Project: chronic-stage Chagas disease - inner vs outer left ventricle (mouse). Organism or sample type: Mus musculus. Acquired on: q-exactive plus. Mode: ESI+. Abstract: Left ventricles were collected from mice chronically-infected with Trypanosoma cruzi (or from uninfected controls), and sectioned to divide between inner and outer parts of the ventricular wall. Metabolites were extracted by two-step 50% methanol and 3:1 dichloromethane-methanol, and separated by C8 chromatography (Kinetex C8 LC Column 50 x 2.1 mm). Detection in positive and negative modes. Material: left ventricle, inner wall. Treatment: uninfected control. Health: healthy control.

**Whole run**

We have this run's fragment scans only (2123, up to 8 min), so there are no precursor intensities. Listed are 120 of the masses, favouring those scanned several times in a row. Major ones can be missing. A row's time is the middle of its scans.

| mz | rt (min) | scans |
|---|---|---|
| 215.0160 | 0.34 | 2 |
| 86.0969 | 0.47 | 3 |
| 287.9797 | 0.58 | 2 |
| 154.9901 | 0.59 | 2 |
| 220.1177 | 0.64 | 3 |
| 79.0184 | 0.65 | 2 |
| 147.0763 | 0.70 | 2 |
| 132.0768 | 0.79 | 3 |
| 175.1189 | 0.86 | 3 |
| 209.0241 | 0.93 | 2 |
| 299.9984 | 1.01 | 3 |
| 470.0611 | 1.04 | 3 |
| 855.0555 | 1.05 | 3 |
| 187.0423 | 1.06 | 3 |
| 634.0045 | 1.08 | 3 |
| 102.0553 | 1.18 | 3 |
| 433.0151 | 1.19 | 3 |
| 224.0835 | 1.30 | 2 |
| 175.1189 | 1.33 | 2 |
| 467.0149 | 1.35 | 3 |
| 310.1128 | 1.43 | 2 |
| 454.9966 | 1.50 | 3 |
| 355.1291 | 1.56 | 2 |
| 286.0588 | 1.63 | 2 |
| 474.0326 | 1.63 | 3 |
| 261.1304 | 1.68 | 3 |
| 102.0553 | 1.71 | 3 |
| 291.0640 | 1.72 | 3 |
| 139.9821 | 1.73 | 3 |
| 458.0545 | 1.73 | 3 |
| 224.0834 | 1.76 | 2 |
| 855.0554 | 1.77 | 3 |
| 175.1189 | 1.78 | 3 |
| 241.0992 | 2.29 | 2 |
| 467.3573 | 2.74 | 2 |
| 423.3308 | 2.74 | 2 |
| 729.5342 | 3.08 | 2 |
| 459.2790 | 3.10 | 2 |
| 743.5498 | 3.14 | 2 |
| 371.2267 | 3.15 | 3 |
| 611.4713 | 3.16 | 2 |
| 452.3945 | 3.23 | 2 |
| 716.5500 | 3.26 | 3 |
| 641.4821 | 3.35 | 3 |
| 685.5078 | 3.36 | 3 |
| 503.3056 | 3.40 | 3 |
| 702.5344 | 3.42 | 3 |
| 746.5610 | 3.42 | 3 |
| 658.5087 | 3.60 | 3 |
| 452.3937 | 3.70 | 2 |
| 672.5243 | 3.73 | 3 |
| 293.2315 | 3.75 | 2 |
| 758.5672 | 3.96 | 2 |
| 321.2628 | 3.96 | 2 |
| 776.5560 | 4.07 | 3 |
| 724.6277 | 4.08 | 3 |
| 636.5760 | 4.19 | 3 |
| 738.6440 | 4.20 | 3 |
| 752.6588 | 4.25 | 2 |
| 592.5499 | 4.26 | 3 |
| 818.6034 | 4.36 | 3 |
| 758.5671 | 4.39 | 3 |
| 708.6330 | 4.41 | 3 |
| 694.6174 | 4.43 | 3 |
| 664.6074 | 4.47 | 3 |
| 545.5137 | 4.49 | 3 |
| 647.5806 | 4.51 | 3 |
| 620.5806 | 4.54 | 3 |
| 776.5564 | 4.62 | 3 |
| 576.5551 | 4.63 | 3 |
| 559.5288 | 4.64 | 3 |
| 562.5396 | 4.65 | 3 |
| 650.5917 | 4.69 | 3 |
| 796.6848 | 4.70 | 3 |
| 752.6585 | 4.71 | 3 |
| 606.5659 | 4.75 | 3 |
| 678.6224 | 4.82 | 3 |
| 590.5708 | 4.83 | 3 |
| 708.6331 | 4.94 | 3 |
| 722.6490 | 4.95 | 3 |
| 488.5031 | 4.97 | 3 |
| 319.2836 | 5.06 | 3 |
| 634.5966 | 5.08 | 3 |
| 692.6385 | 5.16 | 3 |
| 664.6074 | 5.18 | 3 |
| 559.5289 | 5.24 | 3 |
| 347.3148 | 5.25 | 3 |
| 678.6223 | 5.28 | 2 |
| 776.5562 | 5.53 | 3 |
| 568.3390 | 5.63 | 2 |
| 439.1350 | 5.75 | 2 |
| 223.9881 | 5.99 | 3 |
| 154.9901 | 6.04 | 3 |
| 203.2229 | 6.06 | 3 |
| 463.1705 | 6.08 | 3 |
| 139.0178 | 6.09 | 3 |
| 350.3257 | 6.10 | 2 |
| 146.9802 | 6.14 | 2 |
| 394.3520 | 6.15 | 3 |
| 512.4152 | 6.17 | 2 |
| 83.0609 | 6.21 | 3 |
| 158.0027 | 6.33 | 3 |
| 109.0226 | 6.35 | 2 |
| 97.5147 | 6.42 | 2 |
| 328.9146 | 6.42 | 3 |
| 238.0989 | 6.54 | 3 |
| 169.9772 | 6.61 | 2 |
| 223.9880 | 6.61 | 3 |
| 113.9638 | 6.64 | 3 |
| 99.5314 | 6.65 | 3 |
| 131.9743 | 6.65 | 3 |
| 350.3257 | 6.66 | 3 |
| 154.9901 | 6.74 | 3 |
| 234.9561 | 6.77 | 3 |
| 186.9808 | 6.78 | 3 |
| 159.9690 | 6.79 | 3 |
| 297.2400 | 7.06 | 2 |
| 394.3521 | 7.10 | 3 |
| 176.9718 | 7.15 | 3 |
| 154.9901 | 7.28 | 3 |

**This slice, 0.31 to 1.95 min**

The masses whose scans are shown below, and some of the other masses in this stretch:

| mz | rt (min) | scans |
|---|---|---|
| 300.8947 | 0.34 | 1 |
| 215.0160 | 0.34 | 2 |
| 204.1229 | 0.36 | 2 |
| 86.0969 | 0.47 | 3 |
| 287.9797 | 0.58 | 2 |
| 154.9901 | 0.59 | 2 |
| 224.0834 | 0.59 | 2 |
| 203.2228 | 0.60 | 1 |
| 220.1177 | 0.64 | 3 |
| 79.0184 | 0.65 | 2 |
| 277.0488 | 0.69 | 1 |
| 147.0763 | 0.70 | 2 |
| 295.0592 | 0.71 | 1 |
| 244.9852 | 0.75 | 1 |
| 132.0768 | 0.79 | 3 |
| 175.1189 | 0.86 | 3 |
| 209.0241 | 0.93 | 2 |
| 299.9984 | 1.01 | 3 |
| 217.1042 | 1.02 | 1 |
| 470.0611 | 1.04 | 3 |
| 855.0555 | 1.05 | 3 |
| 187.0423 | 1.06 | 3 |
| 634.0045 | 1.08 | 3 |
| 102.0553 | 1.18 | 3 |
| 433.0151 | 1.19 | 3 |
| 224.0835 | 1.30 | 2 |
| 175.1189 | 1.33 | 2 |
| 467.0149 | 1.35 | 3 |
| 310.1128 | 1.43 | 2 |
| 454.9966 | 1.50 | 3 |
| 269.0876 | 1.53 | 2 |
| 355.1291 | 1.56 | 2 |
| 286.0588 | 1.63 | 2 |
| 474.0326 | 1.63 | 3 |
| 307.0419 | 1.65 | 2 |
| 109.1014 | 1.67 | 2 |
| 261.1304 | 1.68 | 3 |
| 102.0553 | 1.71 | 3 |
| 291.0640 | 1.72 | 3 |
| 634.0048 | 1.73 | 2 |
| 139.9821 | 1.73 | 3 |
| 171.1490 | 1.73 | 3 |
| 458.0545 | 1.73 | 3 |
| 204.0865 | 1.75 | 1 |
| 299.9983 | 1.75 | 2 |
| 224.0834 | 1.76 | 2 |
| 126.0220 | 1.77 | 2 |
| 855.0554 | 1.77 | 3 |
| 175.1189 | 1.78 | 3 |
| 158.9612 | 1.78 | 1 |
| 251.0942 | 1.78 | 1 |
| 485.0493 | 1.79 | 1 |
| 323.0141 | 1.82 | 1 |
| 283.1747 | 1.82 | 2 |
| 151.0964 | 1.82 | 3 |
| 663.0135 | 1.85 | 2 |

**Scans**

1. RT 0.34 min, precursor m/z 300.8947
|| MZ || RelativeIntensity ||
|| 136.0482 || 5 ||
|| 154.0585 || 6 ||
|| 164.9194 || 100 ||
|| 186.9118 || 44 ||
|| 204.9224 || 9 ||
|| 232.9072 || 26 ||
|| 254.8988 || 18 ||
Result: Reads as inorganic or metal-containing ion.

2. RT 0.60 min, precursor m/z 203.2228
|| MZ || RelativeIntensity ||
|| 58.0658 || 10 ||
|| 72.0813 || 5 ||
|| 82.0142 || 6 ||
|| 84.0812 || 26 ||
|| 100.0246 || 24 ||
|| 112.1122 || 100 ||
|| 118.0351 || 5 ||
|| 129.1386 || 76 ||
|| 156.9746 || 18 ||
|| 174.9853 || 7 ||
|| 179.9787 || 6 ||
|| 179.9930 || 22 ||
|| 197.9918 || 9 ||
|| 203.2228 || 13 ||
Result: Ion formula probably C10H27N4+. The call may need more than this one scan. Much of the strong signal is not assigned to this ion.

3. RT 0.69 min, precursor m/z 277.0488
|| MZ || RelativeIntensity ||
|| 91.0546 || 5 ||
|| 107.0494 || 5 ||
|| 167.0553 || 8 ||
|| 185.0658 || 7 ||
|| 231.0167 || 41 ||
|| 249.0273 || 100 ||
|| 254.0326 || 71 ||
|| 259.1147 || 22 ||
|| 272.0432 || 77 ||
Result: Fragments with one fitting formula: 107.0494 C7H7O+, 91.0546 C7H7+. No formula scored well. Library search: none.

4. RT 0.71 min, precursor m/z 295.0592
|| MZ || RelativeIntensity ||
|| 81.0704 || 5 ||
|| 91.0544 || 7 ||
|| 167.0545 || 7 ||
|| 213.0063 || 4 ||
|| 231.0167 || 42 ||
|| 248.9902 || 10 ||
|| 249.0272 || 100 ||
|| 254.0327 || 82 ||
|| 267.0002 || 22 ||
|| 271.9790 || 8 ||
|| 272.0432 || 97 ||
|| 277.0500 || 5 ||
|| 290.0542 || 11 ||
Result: Fragments with one fitting formula: 91.0544 C7H7+, 81.0704 C6H9+. No formula scored well. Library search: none.

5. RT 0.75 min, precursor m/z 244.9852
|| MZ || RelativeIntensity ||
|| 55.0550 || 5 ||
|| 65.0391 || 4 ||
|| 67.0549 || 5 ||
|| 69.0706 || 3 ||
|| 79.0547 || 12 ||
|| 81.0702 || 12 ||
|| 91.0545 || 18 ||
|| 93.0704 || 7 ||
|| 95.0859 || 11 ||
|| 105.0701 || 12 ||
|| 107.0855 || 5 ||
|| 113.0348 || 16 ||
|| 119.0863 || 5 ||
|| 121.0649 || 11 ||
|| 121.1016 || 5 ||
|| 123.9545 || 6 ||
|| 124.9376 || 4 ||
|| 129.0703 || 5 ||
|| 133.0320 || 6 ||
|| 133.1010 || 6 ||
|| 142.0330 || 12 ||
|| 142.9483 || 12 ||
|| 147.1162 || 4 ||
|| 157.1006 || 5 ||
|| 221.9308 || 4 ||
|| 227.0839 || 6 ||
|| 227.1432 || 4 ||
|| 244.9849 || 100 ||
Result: Fragments with one fitting formula: 65.0391 C5H5+. No formula scored well. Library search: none.

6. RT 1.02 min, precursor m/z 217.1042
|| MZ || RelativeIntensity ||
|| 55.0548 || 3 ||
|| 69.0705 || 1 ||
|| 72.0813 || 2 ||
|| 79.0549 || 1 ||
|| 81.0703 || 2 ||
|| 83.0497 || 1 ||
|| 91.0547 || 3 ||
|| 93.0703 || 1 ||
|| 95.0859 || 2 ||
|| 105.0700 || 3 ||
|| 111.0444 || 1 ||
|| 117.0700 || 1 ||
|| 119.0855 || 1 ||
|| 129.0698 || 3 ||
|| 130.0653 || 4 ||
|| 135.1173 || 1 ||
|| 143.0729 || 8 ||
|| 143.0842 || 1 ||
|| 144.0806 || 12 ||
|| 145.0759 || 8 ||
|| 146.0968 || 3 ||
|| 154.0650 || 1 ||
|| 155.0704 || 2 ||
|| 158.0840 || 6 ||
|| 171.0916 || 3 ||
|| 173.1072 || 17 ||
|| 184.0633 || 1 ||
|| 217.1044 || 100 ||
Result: Ion formula probably C8H18NaO5+.

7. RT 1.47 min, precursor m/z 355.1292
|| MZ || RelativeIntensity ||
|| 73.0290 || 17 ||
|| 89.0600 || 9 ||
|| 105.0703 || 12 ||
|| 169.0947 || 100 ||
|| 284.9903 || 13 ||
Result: Fragments with one fitting formula: 105.0703 C8H9+, 89.0600 C4H9O2+, 73.0290 C3H5O2+. Ranked ion formulas (unconfirmed): C14H24N2NaO5S+, score 0.15. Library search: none.

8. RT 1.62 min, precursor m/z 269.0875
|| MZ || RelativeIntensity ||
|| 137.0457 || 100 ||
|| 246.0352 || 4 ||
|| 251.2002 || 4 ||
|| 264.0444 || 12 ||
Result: Likely Inosine, O=c1nc[nH]c2c1ncn2C1OC(CO)C(O)C1O (C10H12N4O5, [M+H]+).
Peak assignments: m/z 137.0457 C5H5N4O+ from *n1cnc2c(=O)nc[nH]c21
Candidates for C10H12N4O5 [M+H]+, with the chance of each: Inosine, O=c1nc[nH]c2c1ncn2C1OC(CO)C(O)C1O (0.70); Allopurinol riboside, OCC1OC(n2ncc3c(O)ncnc32)C(O)C1O (0.06); something else (0.24)

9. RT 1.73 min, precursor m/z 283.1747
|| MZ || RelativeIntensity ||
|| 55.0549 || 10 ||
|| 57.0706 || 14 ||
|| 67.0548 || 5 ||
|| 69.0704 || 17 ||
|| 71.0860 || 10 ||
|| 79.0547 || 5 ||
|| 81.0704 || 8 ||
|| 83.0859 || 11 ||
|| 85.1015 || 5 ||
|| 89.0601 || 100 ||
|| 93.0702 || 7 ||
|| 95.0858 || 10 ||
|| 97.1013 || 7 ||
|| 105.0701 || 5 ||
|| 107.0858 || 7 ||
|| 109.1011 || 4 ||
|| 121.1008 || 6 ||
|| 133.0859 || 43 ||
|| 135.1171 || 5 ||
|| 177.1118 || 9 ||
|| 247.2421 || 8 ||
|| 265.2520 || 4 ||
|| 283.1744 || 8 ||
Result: [M+H]+ of C12H26O7; best candidate, uncertain: Hexaethylene glycol, OCCOCCOCCOCCOCCOCCO. Likely class: Organooxygen compounds.
Peak assignments: m/z 283.1744 C12H27O7+ (precursor); m/z 135.1171 C10H15+; m/z 121.1008 C9H13+; m/z 109.1011 C8H13+; m/z 107.0858 C8H11+; m/z 105.0701 C8H9+; m/z 97.1013 C7H13+; m/z 95.0858 C7H11+; m/z 93.0702 C7H9+; m/z 89.0601 C4H9O2+; m/z 85.1015 C6H13+; m/z 83.0859 C6H11+; m/z 81.0704 C6H9+; m/z 79.0547 C6H7+; m/z 71.0860 C5H11+; m/z 69.0704 C5H9+; m/z 67.0548 C5H7+; m/z 57.0706 C4H9+; m/z 55.0549 C4H7+
Candidates for C12H26O7 [M+H]+, with the chance of each: Hexaethylene glycol, OCCOCCOCCOCCOCCOCCO (0.69); something else (0.31)

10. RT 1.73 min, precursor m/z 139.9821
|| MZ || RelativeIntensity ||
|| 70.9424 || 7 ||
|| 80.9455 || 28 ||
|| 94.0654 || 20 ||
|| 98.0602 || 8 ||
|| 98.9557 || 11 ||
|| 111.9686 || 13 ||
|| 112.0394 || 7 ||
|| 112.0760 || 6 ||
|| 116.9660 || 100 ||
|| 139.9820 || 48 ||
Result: Reads as inorganic or metal-containing ion.

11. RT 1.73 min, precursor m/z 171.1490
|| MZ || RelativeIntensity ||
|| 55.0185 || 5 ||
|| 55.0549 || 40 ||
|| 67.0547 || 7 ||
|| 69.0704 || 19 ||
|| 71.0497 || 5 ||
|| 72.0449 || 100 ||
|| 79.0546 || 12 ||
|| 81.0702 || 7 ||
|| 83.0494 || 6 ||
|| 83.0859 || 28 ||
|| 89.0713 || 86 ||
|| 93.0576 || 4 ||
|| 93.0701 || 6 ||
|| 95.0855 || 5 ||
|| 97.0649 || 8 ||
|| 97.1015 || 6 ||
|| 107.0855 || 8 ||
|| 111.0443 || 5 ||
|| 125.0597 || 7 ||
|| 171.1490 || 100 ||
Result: C9H19N2O+; most likely C9H18N2O as [M+H]+. No structure assigned.
Peak assignments: m/z 171.1490 C9H19N2O+ (precursor); m/z 107.0855 C8H11+; m/z 97.1015 C7H13+ loss of C2H6N2O; m/z 97.0649 C6H9O+ loss of C3H10N2; m/z 95.0855 C7H11+ loss of C2H8N2O; m/z 93.0701 C7H9+; m/z 89.0713 C3H9N2O+ loss of C6H10; m/z 83.0859 C6H11+ loss of C3H8N2O; m/z 83.0494 C5H7O+ loss of C4H12N2; m/z 81.0702 C6H9+ loss of C3H10N2O; m/z 79.0546 C6H7+; m/z 72.0449 C3H6NO+ loss of C6H13N; m/z 71.0497 C4H7O+; m/z 69.0704 C5H9+; m/z 67.0547 C5H7+; m/z 55.0549 C4H7+; m/z 55.0185 C3H3O+
Candidates for C9H18N2O [M+H]+, with the chance of each: 3-Cyclohexyl-1,1-dimethylurea, CN(C)C(=O)NC1CCCCC1 (0.47); something else (0.53)

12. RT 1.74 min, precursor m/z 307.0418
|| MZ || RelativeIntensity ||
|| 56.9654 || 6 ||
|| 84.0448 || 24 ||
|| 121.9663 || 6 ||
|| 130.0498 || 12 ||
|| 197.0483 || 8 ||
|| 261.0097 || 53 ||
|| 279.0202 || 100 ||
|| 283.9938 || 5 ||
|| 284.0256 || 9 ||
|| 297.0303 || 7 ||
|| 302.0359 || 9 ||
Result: Reads as metal adduct ion.

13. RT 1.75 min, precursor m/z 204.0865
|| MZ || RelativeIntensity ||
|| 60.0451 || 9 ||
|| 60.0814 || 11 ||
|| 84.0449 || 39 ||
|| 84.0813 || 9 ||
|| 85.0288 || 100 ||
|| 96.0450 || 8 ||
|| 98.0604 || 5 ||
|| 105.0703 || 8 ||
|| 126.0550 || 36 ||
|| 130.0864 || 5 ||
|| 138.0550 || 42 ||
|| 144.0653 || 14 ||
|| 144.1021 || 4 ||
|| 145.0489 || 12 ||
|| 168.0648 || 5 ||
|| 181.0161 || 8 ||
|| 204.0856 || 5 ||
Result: [M+H-H2O]+ of C8H15NO6; best candidate, uncertain: N-acetylglucosamine, CC(=O)NC1C(O)OC(CO)C(O)C1O. Likely class: Organooxygen compounds.
Peak assignments: m/z 204.0856 C8H14NO5+ (precursor); m/z 168.0648 C8H10NO3+ loss of 2 H2O; m/z 145.0489 C6H9O4+ loss of C2H5NO; m/z 144.0653 C6H10NO3+ loss of C2H4O2; m/z 138.0550 C7H8NO2+; m/z 130.0864 C6H12NO2+ loss of C2H2O3; m/z 126.0550 C6H8NO2+ loss of C2H6O3; m/z 98.0604 C5H8NO+; m/z 96.0450 C5H6NO+; m/z 85.0288 C4H5O2+; m/z 84.0813 C5H10N+; m/z 84.0449 C4H6NO+; m/z 60.0814 C3H10N+; m/z 60.0451 C2H6NO+
Candidates, with the chance of each: N-acetylglucosamine, CC(=O)NC1C(O)OC(CO)C(O)C1O as [M+H-H2O]+ (0.57); N-Acetyl-glucopyranosylamine, CC(=O)NC1OC(CO)C(O)C(O)C1O as [M+H-H2O]+ (0.09); CC1=NC2C(O1)OC(CO)C(O)C2O as [M+H]+ (0.03); something else (0.31)

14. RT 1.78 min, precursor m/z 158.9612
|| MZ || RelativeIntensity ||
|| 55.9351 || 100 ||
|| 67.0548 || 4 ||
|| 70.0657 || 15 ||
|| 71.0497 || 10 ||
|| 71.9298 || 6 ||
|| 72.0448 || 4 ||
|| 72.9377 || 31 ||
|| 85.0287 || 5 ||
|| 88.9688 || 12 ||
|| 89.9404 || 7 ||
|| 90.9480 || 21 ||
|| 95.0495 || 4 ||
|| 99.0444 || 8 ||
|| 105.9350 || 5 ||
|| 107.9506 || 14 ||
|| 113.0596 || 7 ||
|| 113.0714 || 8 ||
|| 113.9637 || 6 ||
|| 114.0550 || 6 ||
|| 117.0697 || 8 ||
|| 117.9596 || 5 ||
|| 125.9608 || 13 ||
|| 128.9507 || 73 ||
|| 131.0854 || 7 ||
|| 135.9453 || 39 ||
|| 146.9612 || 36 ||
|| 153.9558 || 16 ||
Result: Reads as inorganic or metal-containing ion.

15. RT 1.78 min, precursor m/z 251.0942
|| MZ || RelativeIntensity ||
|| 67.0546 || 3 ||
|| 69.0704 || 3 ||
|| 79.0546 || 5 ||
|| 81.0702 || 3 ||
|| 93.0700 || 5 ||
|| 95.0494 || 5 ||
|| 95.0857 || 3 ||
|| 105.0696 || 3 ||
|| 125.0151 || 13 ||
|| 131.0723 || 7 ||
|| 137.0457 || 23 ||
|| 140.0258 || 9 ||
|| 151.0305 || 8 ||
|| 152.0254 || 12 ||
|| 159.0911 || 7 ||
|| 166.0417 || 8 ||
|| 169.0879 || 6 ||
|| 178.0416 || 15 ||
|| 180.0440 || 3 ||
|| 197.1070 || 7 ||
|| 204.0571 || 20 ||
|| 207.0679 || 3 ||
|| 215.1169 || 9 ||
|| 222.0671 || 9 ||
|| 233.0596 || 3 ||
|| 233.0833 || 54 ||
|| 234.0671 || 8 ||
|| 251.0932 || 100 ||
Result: Mass differences fit H2O to 233.0833. Fragments with one fitting formula: 105.0696 C8H9+, 95.0857 C7H11+, 95.0494 C6H7O+, 93.0700 C7H9+, 81.0702 C6H9+, 79.0546 C6H7+, 67.0546 C5H7+. No formula scored well. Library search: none.

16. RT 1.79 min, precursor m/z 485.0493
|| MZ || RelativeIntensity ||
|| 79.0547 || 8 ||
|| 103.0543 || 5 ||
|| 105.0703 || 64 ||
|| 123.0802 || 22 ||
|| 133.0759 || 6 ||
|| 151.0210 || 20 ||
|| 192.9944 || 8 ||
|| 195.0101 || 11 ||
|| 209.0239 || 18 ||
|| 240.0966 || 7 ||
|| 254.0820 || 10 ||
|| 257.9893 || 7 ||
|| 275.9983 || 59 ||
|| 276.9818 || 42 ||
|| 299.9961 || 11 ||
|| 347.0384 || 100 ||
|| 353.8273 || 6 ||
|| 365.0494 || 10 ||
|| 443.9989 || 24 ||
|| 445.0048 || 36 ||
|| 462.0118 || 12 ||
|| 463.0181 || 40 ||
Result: Fragments with one fitting formula: 105.0703 C8H9+, 79.0547 C6H7+. No formula scored well. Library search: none.

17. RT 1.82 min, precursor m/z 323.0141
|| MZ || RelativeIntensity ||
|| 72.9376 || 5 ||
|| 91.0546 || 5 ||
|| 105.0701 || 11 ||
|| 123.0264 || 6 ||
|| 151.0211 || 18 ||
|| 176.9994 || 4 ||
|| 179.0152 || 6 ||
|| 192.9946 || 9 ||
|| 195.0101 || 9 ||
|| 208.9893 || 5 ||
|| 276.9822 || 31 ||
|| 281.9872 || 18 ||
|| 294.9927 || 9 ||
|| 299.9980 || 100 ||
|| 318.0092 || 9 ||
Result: Likely iron adduct ion: FeC12H15N2O3S+.

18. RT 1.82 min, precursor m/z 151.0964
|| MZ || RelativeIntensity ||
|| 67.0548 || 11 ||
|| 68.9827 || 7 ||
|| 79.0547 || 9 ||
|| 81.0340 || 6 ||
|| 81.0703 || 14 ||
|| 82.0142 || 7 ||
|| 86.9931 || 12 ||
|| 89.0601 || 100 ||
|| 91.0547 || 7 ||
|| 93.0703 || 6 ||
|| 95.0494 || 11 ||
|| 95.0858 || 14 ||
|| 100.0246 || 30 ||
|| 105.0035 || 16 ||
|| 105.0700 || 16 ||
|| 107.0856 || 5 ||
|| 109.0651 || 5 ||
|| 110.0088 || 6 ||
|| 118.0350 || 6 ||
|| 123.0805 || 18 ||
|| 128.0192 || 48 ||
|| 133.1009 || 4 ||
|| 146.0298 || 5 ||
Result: [M+H]+ of C6H14O4; best candidate, uncertain: Triethylene glycol, OCCOCCOCCO. Much of the strong signal is not assigned to this ion.

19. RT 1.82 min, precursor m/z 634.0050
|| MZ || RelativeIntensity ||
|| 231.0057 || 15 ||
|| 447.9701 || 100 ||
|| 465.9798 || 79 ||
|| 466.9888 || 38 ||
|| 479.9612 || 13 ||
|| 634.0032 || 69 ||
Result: Reads as inorganic or metal-containing ion.

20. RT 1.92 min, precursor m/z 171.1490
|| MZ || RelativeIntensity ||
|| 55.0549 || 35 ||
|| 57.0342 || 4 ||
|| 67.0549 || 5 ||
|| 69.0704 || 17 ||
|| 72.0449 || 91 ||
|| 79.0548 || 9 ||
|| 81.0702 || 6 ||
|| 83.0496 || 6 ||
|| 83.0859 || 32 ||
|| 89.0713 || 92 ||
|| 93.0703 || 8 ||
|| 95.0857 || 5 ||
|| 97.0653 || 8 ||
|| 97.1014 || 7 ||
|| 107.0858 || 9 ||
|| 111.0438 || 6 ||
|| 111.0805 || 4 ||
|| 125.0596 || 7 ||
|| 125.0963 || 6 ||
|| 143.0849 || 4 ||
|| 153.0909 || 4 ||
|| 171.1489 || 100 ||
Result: C9H19N2O+; most likely C9H18N2O as [M+H]+. No structure assigned.
Peak assignments: m/z 171.1489 C9H19N2O+ (precursor); m/z 125.0963 C8H13O+ loss of CH6N2; m/z 111.0805 C7H11O+ loss of C2H8N2; m/z 107.0858 C8H11+; m/z 97.1014 C7H13+ loss of C2H6N2O; m/z 97.0653 C6H9O+ loss of C3H10N2; m/z 95.0857 C7H11+ loss of C2H8N2O; m/z 93.0703 C7H9+; m/z 89.0713 C3H9N2O+ loss of C6H10; m/z 83.0859 C6H11+ loss of C3H8N2O; m/z 83.0496 C5H7O+ loss of C4H12N2; m/z 81.0702 C6H9+ loss of C3H10N2O; m/z 79.0548 C6H7+; m/z 72.0449 C3H6NO+ loss of C6H13N; m/z 69.0704 C5H9+; m/z 67.0549 C5H7+; m/z 57.0342 C3H5O+; m/z 55.0549 C4H7+
Candidates for C9H18N2O [M+H]+, with the chance of each: 3-Cyclohexyl-1,1-dimethylurea, CN(C)C(=O)NC1CCCCC1 (0.47); something else (0.53)

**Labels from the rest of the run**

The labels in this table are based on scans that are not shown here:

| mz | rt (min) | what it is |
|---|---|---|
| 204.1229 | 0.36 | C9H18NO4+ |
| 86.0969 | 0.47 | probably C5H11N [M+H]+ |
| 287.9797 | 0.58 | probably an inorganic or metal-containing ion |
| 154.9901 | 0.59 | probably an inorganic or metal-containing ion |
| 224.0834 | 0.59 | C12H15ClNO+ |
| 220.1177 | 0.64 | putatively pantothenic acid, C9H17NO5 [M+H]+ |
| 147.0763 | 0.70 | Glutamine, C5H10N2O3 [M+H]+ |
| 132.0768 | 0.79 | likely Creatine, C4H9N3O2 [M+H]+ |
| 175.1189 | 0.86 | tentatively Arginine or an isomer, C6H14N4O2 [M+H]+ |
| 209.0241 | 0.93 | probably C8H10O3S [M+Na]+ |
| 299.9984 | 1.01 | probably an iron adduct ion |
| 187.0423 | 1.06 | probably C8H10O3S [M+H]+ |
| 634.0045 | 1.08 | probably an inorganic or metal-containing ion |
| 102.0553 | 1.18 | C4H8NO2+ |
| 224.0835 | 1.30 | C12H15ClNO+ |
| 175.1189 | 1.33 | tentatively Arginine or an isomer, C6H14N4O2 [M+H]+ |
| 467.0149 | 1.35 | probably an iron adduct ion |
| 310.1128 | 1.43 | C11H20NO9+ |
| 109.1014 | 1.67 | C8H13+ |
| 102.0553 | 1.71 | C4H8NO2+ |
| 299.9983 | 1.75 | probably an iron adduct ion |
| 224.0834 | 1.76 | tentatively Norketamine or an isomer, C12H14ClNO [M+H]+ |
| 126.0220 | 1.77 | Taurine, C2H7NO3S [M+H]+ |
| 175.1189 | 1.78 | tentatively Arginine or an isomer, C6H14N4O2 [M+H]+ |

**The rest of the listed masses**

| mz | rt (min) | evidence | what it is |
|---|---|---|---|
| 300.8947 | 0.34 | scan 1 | probably an inorganic or metal-containing ion |
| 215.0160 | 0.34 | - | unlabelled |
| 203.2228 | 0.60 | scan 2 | tentatively C10H27N4+ (the spectrum may be mixed) |
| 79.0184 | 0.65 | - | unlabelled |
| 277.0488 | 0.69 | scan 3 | unlabelled |
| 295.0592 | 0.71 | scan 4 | unlabelled |
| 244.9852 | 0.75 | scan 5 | unlabelled |
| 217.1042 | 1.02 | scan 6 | tentatively C8H18NaO5+ |
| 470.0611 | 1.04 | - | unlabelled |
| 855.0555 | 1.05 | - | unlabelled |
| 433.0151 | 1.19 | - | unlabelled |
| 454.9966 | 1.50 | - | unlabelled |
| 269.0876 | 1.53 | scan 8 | likely Inosine, C10H12N4O5 [M+H]+ |
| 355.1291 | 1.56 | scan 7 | unlabelled |
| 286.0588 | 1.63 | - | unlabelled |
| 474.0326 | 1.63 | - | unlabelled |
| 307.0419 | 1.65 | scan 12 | probably a metal adduct ion |
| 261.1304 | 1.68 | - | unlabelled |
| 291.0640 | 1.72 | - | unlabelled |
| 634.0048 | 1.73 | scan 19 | probably an inorganic or metal-containing ion |
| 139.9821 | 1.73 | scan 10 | probably an inorganic or metal-containing ion |
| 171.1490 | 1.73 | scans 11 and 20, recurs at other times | probably C9H18N2O [M+H]+ (perhaps background, or a peak's tail) |
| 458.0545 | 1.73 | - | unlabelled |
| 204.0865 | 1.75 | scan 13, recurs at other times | tentatively N-acetylglucosamine, C8H15NO6 [M+H-H2O]+ (perhaps background, or a peak's tail) |
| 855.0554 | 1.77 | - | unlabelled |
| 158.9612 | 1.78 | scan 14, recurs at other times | probably an inorganic or metal-containing ion (perhaps background, or a peak's tail) |
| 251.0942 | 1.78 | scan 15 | unlabelled |
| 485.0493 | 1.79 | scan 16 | unlabelled |
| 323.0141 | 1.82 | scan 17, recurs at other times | probably an iron adduct ion (perhaps background, or a peak's tail) |
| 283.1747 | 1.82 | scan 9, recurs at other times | tentatively Hexaethylene glycol, C12H26O7 [M+H]+, usually a lab contaminant (perhaps background, or a peak's tail) |
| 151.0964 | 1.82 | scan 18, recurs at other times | tentatively Triethylene glycol, C6H14O4 [M+H]+ (the spectrum may be mixed), usually a lab contaminant (perhaps background, or a peak's tail) |
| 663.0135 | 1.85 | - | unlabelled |